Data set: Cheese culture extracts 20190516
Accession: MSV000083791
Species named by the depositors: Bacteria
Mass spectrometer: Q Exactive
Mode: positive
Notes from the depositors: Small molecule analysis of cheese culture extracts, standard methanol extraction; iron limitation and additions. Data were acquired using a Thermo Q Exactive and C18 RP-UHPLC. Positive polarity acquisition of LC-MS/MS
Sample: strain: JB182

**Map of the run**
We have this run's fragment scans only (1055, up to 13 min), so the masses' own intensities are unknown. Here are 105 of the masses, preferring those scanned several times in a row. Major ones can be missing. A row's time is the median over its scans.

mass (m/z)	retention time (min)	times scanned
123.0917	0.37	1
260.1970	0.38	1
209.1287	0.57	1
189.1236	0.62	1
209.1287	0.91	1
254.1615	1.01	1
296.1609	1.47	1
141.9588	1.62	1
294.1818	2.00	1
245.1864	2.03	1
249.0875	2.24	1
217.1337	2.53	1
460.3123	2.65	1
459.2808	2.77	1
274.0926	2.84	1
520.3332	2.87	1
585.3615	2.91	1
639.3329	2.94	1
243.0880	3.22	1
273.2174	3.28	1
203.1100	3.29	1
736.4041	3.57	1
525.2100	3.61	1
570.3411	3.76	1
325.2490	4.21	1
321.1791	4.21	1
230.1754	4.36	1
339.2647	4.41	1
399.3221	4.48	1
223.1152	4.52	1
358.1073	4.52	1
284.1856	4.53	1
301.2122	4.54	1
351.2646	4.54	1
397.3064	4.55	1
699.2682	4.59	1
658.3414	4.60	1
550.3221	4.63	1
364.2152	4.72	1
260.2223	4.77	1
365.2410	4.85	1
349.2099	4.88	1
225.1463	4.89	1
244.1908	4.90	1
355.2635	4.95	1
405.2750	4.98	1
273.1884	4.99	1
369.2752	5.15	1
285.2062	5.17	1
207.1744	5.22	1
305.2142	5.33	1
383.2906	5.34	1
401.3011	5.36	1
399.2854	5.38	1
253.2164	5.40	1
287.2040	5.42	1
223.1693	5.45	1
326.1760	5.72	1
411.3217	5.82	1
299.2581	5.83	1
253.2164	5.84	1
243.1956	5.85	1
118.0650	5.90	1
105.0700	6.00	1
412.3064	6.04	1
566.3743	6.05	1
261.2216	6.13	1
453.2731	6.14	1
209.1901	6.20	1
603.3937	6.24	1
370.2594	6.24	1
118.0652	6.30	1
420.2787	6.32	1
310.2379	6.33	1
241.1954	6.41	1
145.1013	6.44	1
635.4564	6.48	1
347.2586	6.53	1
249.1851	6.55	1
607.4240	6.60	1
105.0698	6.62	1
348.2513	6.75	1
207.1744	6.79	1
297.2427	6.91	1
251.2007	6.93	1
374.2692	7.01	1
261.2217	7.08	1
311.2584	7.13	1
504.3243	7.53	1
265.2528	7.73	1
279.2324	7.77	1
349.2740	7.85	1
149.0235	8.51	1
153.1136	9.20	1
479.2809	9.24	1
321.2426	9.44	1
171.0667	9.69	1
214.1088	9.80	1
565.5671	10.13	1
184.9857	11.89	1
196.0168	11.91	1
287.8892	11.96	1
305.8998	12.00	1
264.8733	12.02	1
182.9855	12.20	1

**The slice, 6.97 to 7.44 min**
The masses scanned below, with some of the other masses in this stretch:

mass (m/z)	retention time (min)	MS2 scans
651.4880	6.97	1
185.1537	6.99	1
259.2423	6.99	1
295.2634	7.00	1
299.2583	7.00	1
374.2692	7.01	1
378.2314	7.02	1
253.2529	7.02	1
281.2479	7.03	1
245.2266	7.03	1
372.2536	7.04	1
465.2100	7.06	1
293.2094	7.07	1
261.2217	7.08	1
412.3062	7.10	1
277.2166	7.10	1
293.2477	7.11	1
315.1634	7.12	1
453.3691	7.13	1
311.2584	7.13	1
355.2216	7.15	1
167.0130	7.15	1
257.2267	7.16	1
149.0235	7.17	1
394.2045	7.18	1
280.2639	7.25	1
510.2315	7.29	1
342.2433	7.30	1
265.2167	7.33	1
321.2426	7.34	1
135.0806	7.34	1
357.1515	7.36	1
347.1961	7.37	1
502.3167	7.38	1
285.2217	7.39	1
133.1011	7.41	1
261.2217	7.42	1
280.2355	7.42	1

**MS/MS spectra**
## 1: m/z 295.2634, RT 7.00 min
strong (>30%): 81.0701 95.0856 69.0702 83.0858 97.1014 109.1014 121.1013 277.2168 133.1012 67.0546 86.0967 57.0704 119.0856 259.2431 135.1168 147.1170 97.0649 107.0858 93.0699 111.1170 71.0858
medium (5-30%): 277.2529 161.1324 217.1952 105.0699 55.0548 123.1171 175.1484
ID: Mass differences fit H2O to 277.2529, 2 H2O to 259.2431. Small ions: 135.1168 C10H15+, 123.1171 C9H15+, 121.1013 C9H13+, 111.1170 C8H15+, 109.1014 C8H13+, 107.0858 C8H11+, 97.1014 C7H13+, 97.0649 C6H9O+, 95.0856 C7H11+, 93.0699 C7H9+, 86.0967 C5H12N+, 83.0858 C6H11+, 81.0701 C6H9+, 71.0858 C5H11+, 69.0702 C5H9+, 67.0546 C5H7+, 57.0704 C4H9+, 55.0548 C4H7+. Often a marker: 86.0967 (leucine or isoleucine immonium); isomers are possible.

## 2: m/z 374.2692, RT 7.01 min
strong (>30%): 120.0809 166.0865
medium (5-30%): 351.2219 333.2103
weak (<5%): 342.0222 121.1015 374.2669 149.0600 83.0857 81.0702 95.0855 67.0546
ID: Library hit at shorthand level: FA 14:1 amide of phenylalanine | C23H35NO3 | [M+H]+. Compound class: N-acyl amide.
Annotated peaks:
374.2669 C23H36NO3+ (precursor)
166.0865 C9H12NO2+
149.0600 C9H9O2+
121.1015 C9H13+
120.0809 C8H10N+
95.0855 C7H11+
83.0857 C6H11+
81.0702 C6H9+

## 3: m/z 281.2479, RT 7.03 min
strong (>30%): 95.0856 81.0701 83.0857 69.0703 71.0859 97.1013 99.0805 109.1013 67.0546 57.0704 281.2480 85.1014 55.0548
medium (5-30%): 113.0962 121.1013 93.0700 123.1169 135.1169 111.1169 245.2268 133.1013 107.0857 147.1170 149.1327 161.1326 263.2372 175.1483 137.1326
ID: The ion is C18H33O2+. Estimated probability 1.00. Likely class: Fatty Acyls.
Annotated peaks:
281.2480 C18H33O2+ (precursor)
263.2372 C18H31O+ (loss of H2O)
245.2268 C18H29+ (loss of 2 H2O)
149.1327 C11H17+
147.1170 C11H15+
137.1326 C10H17+
135.1169 C10H15+
133.1013 C10H13+
123.1169 C9H15+
121.1013 C9H13+
113.0962 C7H13O+
111.1169 C8H15+
109.1013 C8H13+
107.0857 C8H11+
99.0805 C6H11O+
97.1013 C7H13+
95.0856 C7H11+
93.0700 C7H9+
85.1014 C6H13+
83.0857 C6H11+
81.0701 C6H9+
71.0859 C5H11+
69.0703 C5H9+
67.0546 C5H7+
57.0704 C4H9+
55.0548 C4H7+

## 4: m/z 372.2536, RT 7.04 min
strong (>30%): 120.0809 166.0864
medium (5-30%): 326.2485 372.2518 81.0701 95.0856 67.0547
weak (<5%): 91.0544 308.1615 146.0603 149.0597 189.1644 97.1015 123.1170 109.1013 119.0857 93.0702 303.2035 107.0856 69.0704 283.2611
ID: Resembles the [M+H]+ spectrum of FA 12:2 amide of phenylalanine (m/z 344.2220); the precursor differs by +C2H4. Ion C23H34NO3+, neutral C23H33NO3. Suggests C2H4 more (chain two carbons longer, or two methyls).
Annotated peaks:
372.2518 C23H34NO3+ (precursor)
326.2485 C22H32NO+ (loss of CH2O2)
189.1644 C14H21+
166.0864 C9H12NO2+
149.0597 C9H9O2+
146.0603 C9H8NO+
123.1170 C9H15+
120.0809 C8H10N+
119.0857 C9H11+
109.1013 C8H13+
107.0856 C8H11+
97.1015 C7H13+
95.0856 C7H11+
93.0702 C7H9+
91.0544 C7H7+
81.0701 C6H9+
69.0704 C5H9+
67.0547 C5H7+

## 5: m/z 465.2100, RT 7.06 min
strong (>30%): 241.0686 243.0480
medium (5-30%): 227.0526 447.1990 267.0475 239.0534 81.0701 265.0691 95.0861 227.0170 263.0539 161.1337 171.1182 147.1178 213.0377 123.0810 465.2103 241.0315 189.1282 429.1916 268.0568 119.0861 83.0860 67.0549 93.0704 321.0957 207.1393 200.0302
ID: Best ion formula, uncertain: C22H34NaO9+. Estimated probability 0.58.
Annotated peaks:
465.2103 C22H34NaO9+ (precursor)
447.1990 C22H32NaO8+ (loss of H2O)
321.0957 C14H18NaO7+
267.0475 C10H12NaO7+
265.0691 C11H14NaO6+
263.0539 C11H12NaO6+
243.0480 C8H12NaO7+
241.0686 C9H14NaO6+
241.0315 C8H10NaO7+
239.0534 C9H12NaO6+
227.0526 C8H12NaO6+
227.0170 C7H8NaO7+
213.0377 C7H10NaO6+
189.1282 C13H17O+
147.1178 C11H15+
123.0810 C8H11O+
119.0861 C9H11+
95.0861 C7H11+
93.0704 C7H9+
83.0860 C6H11+
81.0701 C6H9+
67.0549 C5H7+

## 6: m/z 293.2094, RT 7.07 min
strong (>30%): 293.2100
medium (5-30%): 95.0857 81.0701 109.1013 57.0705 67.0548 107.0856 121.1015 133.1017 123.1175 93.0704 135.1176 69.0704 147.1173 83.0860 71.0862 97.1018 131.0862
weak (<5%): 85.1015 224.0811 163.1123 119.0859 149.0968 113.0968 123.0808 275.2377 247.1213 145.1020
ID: Formula C16H30O3 ([M+Na]+), rings plus double bonds: 2. No structure assigned.
Annotated peaks:
293.2100 C16H30NaO3+ (precursor)
149.0968 C10H13O+
147.1173 C11H15+
145.1020 C11H13+
135.1176 C10H15+
133.1017 C10H13+
131.0862 C10H11+
123.1175 C9H15+
123.0808 C8H11O+
121.1015 C9H13+
119.0859 C9H11+
113.0968 C7H13O+
109.1013 C8H13+
107.0856 C8H11+
97.1018 C7H13+
95.0857 C7H11+
93.0704 C7H9+
85.1015 C6H13+
83.0860 C6H11+
81.0701 C6H9+
71.0862 C5H11+
69.0704 C5H9+
67.0548 C5H7+
57.0705 C4H9+

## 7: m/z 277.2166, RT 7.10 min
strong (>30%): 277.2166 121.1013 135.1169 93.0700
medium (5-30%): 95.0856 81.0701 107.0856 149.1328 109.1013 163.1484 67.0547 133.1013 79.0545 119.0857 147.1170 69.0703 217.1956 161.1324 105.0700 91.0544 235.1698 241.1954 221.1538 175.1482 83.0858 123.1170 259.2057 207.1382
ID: The ion is C18H29O2+. Estimated probability 1.00.
Annotated peaks:
277.2166 C18H29O2+ (precursor)
259.2057 C18H27O+ (loss of H2O)
241.1954 C18H25+ (loss of 2 H2O)
235.1698 C15H23O2+ (loss of C3H6)
221.1538 C14H21O2+ (loss of C4H8)
217.1956 C16H25+ (loss of C2H4O2)
207.1382 C13H19O2+ (loss of C5H10)
175.1482 C13H19+
163.1484 C12H19+
161.1324 C12H17+
149.1328 C11H17+
147.1170 C11H15+
135.1169 C10H15+
133.1013 C10H13+
123.1170 C9H15+
121.1013 C9H13+
119.0857 C9H11+
109.1013 C8H13+
107.0856 C8H11+
105.0700 C8H9+
95.0856 C7H11+
93.0700 C7H9+
91.0544 C7H7+
83.0858 C6H11+
81.0701 C6H9+
79.0545 C6H7+
69.0703 C5H9+
67.0547 C5H7+

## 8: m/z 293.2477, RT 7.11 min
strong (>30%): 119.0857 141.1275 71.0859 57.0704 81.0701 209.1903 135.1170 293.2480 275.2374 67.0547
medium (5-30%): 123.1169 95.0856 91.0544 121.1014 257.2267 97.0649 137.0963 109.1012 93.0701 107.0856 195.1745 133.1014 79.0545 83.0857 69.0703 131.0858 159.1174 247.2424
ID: The ion is C19H33O2+. Estimated probability 0.98.
Annotated peaks:
293.2480 C19H33O2+ (precursor)
275.2374 C19H31O+ (loss of H2O)
257.2267 C19H29+ (loss of 2 H2O)
247.2424 C18H31+ (loss of CH2O2)
209.1903 C14H25O+ (loss of C5H8O)
195.1745 C13H23O+ (loss of C6H10O)
159.1174 C12H15+
141.1275 C9H17O+
137.0963 C9H13O+
135.1170 C10H15+
133.1014 C10H13+
131.0858 C10H11+
123.1169 C9H15+
121.1014 C9H13+
119.0857 C9H11+
109.1012 C8H13+
107.0856 C8H11+
97.0649 C6H9O+
95.0856 C7H11+
93.0701 C7H9+
91.0544 C7H7+
83.0857 C6H11+
81.0701 C6H9+
79.0545 C6H7+
71.0859 C5H11+
69.0703 C5H9+
67.0547 C5H7+
57.0704 C4H9+

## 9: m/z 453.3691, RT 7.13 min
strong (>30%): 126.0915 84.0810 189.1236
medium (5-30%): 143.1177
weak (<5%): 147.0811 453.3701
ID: Ion C26H49N2O4+, likely [M+H]+ of C26H48N2O4; structure open. Estimated probability 1.00. Likely class: Carboxylic acids and derivatives.
Annotated peaks:
453.3701 C26H49N2O4+ (precursor)
189.1236 C8H17N2O3+
143.1177 C7H15N2O+
126.0915 C7H12NO+
84.0810 C5H10N+

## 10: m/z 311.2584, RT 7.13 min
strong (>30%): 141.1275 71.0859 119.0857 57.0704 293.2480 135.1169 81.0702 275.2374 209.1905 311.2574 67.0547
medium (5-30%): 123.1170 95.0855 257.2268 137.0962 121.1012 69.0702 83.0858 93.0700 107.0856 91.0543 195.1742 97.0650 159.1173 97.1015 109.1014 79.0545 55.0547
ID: Level 3: related to the [M+H-H2O]+ ion of 8-hydroxy-8-(3-octyloxiran-2-yl)octanoic acid, CCCCCCCCC1OC1C(O)CCCCCCC(=O)O, with +CH2 (+14.0157 Da). That gives C19H35O3+. The link is tentative.
Annotated peaks:
311.2574 C19H35O3+ (precursor)
293.2480 C19H33O2+ (loss of H2O)
275.2374 C19H31O+ (loss of 2 H2O)
257.2268 C19H29+ (loss of 3 H2O)
159.1173 C12H15+
141.1275 C9H17O+
137.0962 C9H13O+
135.1169 C10H15+
123.1170 C9H15+
121.1012 C9H13+
119.0857 C9H11+
109.1014 C8H13+
107.0856 C8H11+
97.1015 C7H13+
97.0650 C6H9O+
95.0855 C7H11+
93.0700 C7H9+
83.0858 C6H11+
81.0702 C6H9+
79.0545 C6H7+
71.0859 C5H11+
69.0702 C5H9+
67.0547 C5H7+
57.0704 C4H9+
55.0547 C4H7+

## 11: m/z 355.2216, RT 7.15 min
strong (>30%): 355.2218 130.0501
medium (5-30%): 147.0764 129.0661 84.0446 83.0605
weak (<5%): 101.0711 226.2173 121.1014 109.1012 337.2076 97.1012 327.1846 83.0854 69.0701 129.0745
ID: Best ion formula, uncertain: C18H31N2O5+. Estimated probability 0.59.
Annotated peaks:
355.2218 C18H31N2O5+ (precursor)
226.2173 C14H28NO+
147.0764 C5H11N2O3+
130.0501 C5H8NO3+
129.0661 C5H9N2O2+
121.1014 C9H13+
109.1012 C8H13+
101.0711 C4H9N2O+
97.1012 C7H13+
84.0446 C4H6NO+
83.0854 C6H11+
83.0605 C4H7N2+
69.0701 C5H9+

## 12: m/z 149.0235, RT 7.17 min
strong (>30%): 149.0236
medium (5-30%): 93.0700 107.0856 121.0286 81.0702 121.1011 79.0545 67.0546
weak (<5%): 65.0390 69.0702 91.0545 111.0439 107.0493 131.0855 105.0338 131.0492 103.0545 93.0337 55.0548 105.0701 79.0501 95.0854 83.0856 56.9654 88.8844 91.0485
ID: The ion is C8H5O3+.

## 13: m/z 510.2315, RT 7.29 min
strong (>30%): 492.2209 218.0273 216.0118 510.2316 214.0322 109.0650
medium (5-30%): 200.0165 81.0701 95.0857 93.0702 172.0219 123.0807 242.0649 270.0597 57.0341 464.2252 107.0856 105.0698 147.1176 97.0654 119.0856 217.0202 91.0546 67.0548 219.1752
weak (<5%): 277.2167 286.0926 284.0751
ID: Mass differences fit H2O to 492.2209. Tentative formulas, best first: C23H37NNaO10+, score 0.54; C29H36NO5S+, score 0.41. Top candidate: [M+Na]+ of C23H37NO10. Assuming C23H37NNaO10+: assigned ions: 492.2209 C23H35NNaO9+, 464.2252 C22H35NNaO8+, 286.0926 C12H16NO7+, 284.0751 C10H15NNaO7+, 277.2167 C18H29O2+, 270.0597 C9H13NNaO7+, 219.1752 C15H23O+, 218.0273 C5H9NNaO7+, 216.0118 C5H7NNaO7+, 214.0322 C6H9NNaO6+, 200.0165 C5H7NNaO6+, 172.0219 C4H7NNaO5+, 147.1176 C11H15+, 123.0807 C8H11O+, 119.0856 C9H11+, 109.0650 C7H9O+, 107.0856 C8H11+, 105.0698 C8H9+, 97.0654 C6H9O+, 95.0857 C7H11+, 93.0702 C7H9+, 91.0546 C7H7+, 81.0701 C6H9+, 67.0548 C5H7+, 57.0341 C3H5O+.

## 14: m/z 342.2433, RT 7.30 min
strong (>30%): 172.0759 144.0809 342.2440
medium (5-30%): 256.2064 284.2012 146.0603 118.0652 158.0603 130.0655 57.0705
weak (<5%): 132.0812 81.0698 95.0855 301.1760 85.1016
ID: The ion is C22H32NO2+. Estimated probability 0.97. Likely class: Indoles and derivatives.
Annotated peaks:
342.2440 C22H32NO2+ (precursor)
284.2012 C19H26NO+ (loss of C3H6O)
256.2064 C18H26N+ (loss of C4H6O2)
172.0759 C11H10NO+
158.0603 C10H8NO+
146.0603 C9H8NO+
144.0809 C10H10N+
130.0655 C9H8N+
118.0652 C8H8N+
57.0705 C4H9+

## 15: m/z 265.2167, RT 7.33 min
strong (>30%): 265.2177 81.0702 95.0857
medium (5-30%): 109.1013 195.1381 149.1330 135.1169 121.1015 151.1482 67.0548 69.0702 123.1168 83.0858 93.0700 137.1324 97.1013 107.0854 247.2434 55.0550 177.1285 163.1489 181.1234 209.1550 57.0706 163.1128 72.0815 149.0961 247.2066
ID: The ion is C17H29O2+. Estimated probability 1.00.
Annotated peaks:
265.2177 C17H29O2+ (precursor)
247.2066 C17H27O+ (loss of H2O)
195.1381 C12H19O2+ (loss of C5H10)
181.1234 C11H17O2+ (loss of C6H12)
177.1285 C12H17O+ (loss of C5H12O)
163.1489 C12H19+
163.1128 C11H15O+
151.1482 C11H19+
149.1330 C11H17+
149.0961 C10H13O+
137.1324 C10H17+
135.1169 C10H15+
123.1168 C9H15+
121.1015 C9H13+
109.1013 C8H13+
107.0854 C8H11+
97.1013 C7H13+
95.0857 C7H11+
93.0700 C7H9+
83.0858 C6H11+
81.0702 C6H9+
69.0702 C5H9+
67.0548 C5H7+
57.0706 C4H9+
55.0550 C4H7+

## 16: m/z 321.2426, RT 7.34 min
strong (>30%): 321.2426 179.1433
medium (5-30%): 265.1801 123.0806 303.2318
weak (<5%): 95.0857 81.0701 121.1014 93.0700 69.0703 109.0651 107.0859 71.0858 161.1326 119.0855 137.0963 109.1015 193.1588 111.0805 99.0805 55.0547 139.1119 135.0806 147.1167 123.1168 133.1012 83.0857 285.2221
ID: A weak lead: FA 20:4;O, C20H32O3, [M+H]+. Estimated probability 0.52.
Annotated peaks:
321.2426 C20H33O3+ (precursor)
303.2318 C20H31O2+ (loss of H2O)
265.1801 C16H25O3+ (loss of C4H8)
193.1588 C13H21O+
179.1433 C12H19O+
161.1326 C12H17+
137.0963 C9H13O+
123.0806 C8H11O+
121.1014 C9H13+
119.0855 C9H11+
109.1015 C8H13+
109.0651 C7H9O+
107.0859 C8H11+
95.0857 C7H11+
93.0700 C7H9+
81.0701 C6H9+
71.0858 C5H11+
69.0703 C5H9+

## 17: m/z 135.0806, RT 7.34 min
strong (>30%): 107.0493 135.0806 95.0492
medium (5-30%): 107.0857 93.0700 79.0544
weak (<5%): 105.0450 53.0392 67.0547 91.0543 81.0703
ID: The ion is C9H11O+. Estimated probability 1.00. Likely class: Phenol ethers.
Annotated peaks:
135.0806 C9H11O+ (precursor)
107.0857 C8H11+ (loss of CO)
107.0493 C7H7O+ (loss of C2H4)
95.0492 C6H7O+ (loss of C3H4)
93.0700 C7H9+ (loss of C2H2O)
79.0544 C6H7+ (loss of C3H4O)
53.0392 C4H5+ (loss of C5H6O)

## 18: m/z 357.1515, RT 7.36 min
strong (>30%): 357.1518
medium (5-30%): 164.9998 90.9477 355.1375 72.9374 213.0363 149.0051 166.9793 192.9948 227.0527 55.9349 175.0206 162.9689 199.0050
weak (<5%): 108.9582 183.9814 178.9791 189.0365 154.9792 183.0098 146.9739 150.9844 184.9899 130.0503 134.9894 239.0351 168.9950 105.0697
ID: Reads as iron adduct ion (FeC17H32NOCl+). Estimated probability 0.81.

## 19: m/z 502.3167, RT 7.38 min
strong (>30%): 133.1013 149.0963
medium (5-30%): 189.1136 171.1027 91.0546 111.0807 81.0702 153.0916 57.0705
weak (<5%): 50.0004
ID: C29H40O6, [M+NH4]+: CCCc1ccc(C2OC(C(O)CO)C3OC(c4ccc(CCC)cc4)OC(CCC)C3O2)cc1 or an isomer (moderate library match). Belongs to Benzenoids / Benzene and substituted derivatives.
Annotated peaks:
171.1027 C9H15O3+
153.0916 C9H13O2+
149.0963 C10H13O+
133.1013 C10H13+
91.0546 C7H7+

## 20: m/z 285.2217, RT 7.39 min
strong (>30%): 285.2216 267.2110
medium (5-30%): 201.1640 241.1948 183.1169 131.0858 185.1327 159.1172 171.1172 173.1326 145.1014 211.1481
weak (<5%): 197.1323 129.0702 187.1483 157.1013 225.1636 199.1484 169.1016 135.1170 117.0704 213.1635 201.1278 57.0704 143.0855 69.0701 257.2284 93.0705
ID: The ion is C20H29O+. Estimated probability 1.00. Likely class: Fatty Acyls.
Annotated peaks:
285.2216 C20H29O+ (precursor)
267.2110 C20H27+ (loss of H2O)
241.1948 C18H25+ (loss of C2H4O)
225.1636 C17H21+ (loss of C3H8O)
213.1635 C16H21+ (loss of C4H8O)
211.1481 C16H19+ (loss of C4H10O)
201.1640 C15H21+ (loss of C5H8O)
201.1278 C14H17O+ (loss of C6H12)
199.1484 C15H19+ (loss of C5H10O)
197.1323 C15H17+ (loss of C5H12O)
187.1483 C14H19+ (loss of C6H10O)
185.1327 C14H17+
183.1169 C14H15+
173.1326 C13H17+
171.1172 C13H15+
169.1016 C13H13+
159.1172 C12H15+
157.1013 C12H13+
145.1014 C11H13+
143.0855 C11H11+
135.1170 C10H15+
131.0858 C10H11+
129.0702 C10H9+
117.0704 C9H9+
93.0705 C7H9+
69.0701 C5H9+
57.0704 C4H9+

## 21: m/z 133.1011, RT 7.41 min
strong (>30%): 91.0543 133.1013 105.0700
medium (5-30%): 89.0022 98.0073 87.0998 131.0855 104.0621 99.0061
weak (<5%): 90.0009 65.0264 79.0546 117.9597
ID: The ion is C10H13+. A better scan would help confirm this. Estimated probability 0.98.
Annotated peaks:
133.1013 C10H13+ (precursor)
105.0700 C8H9+ (loss of C2H4)
91.0543 C7H7+ (loss of C3H6)

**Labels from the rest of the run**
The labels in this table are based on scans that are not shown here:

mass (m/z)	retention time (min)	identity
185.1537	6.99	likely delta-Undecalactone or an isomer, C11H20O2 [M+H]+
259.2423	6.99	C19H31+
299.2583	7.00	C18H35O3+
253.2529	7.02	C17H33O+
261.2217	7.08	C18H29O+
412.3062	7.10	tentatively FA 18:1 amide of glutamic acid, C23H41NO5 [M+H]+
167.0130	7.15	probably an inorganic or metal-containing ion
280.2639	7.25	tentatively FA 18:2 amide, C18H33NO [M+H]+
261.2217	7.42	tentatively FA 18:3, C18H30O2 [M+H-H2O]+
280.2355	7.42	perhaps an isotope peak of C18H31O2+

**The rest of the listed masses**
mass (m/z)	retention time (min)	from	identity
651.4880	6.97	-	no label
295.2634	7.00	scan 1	no label
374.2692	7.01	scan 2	putatively FA 14:1 amide of phenylalanine, C23H35NO3 [M+H]+
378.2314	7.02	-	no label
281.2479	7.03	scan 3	C18H33O2+
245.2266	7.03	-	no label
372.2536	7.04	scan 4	probably C23H33NO3 [M+H]+
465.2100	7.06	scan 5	tentatively C22H34NaO9+
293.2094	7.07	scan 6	probably C16H30O3 [M+Na]+
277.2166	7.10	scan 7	C18H29O2+
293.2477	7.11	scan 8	C19H33O2+
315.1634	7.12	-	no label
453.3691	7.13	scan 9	probably C26H48N2O4 [M+H]+
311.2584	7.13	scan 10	C19H35O3+
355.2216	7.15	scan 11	tentatively C18H31N2O5+
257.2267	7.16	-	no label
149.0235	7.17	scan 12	probably C8H5O3+
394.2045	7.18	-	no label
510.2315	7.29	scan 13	no label
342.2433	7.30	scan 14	C22H32NO2+
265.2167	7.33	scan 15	C17H29O2+
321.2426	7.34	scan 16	tentatively FA 20:4;O, C20H32O3 [M+H]+
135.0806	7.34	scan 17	C9H11O+
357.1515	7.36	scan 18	probably an iron adduct ion
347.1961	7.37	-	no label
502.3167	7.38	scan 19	tentatively CCCc1ccc(C2OC(C(O)CO)C3OC(c4ccc(CCC)cc4)OC(CCC)C3O2)cc1 or an isomer, C29H40O6 [M+NH4]+
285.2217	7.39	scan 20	C20H29O+
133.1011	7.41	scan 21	probably C10H13+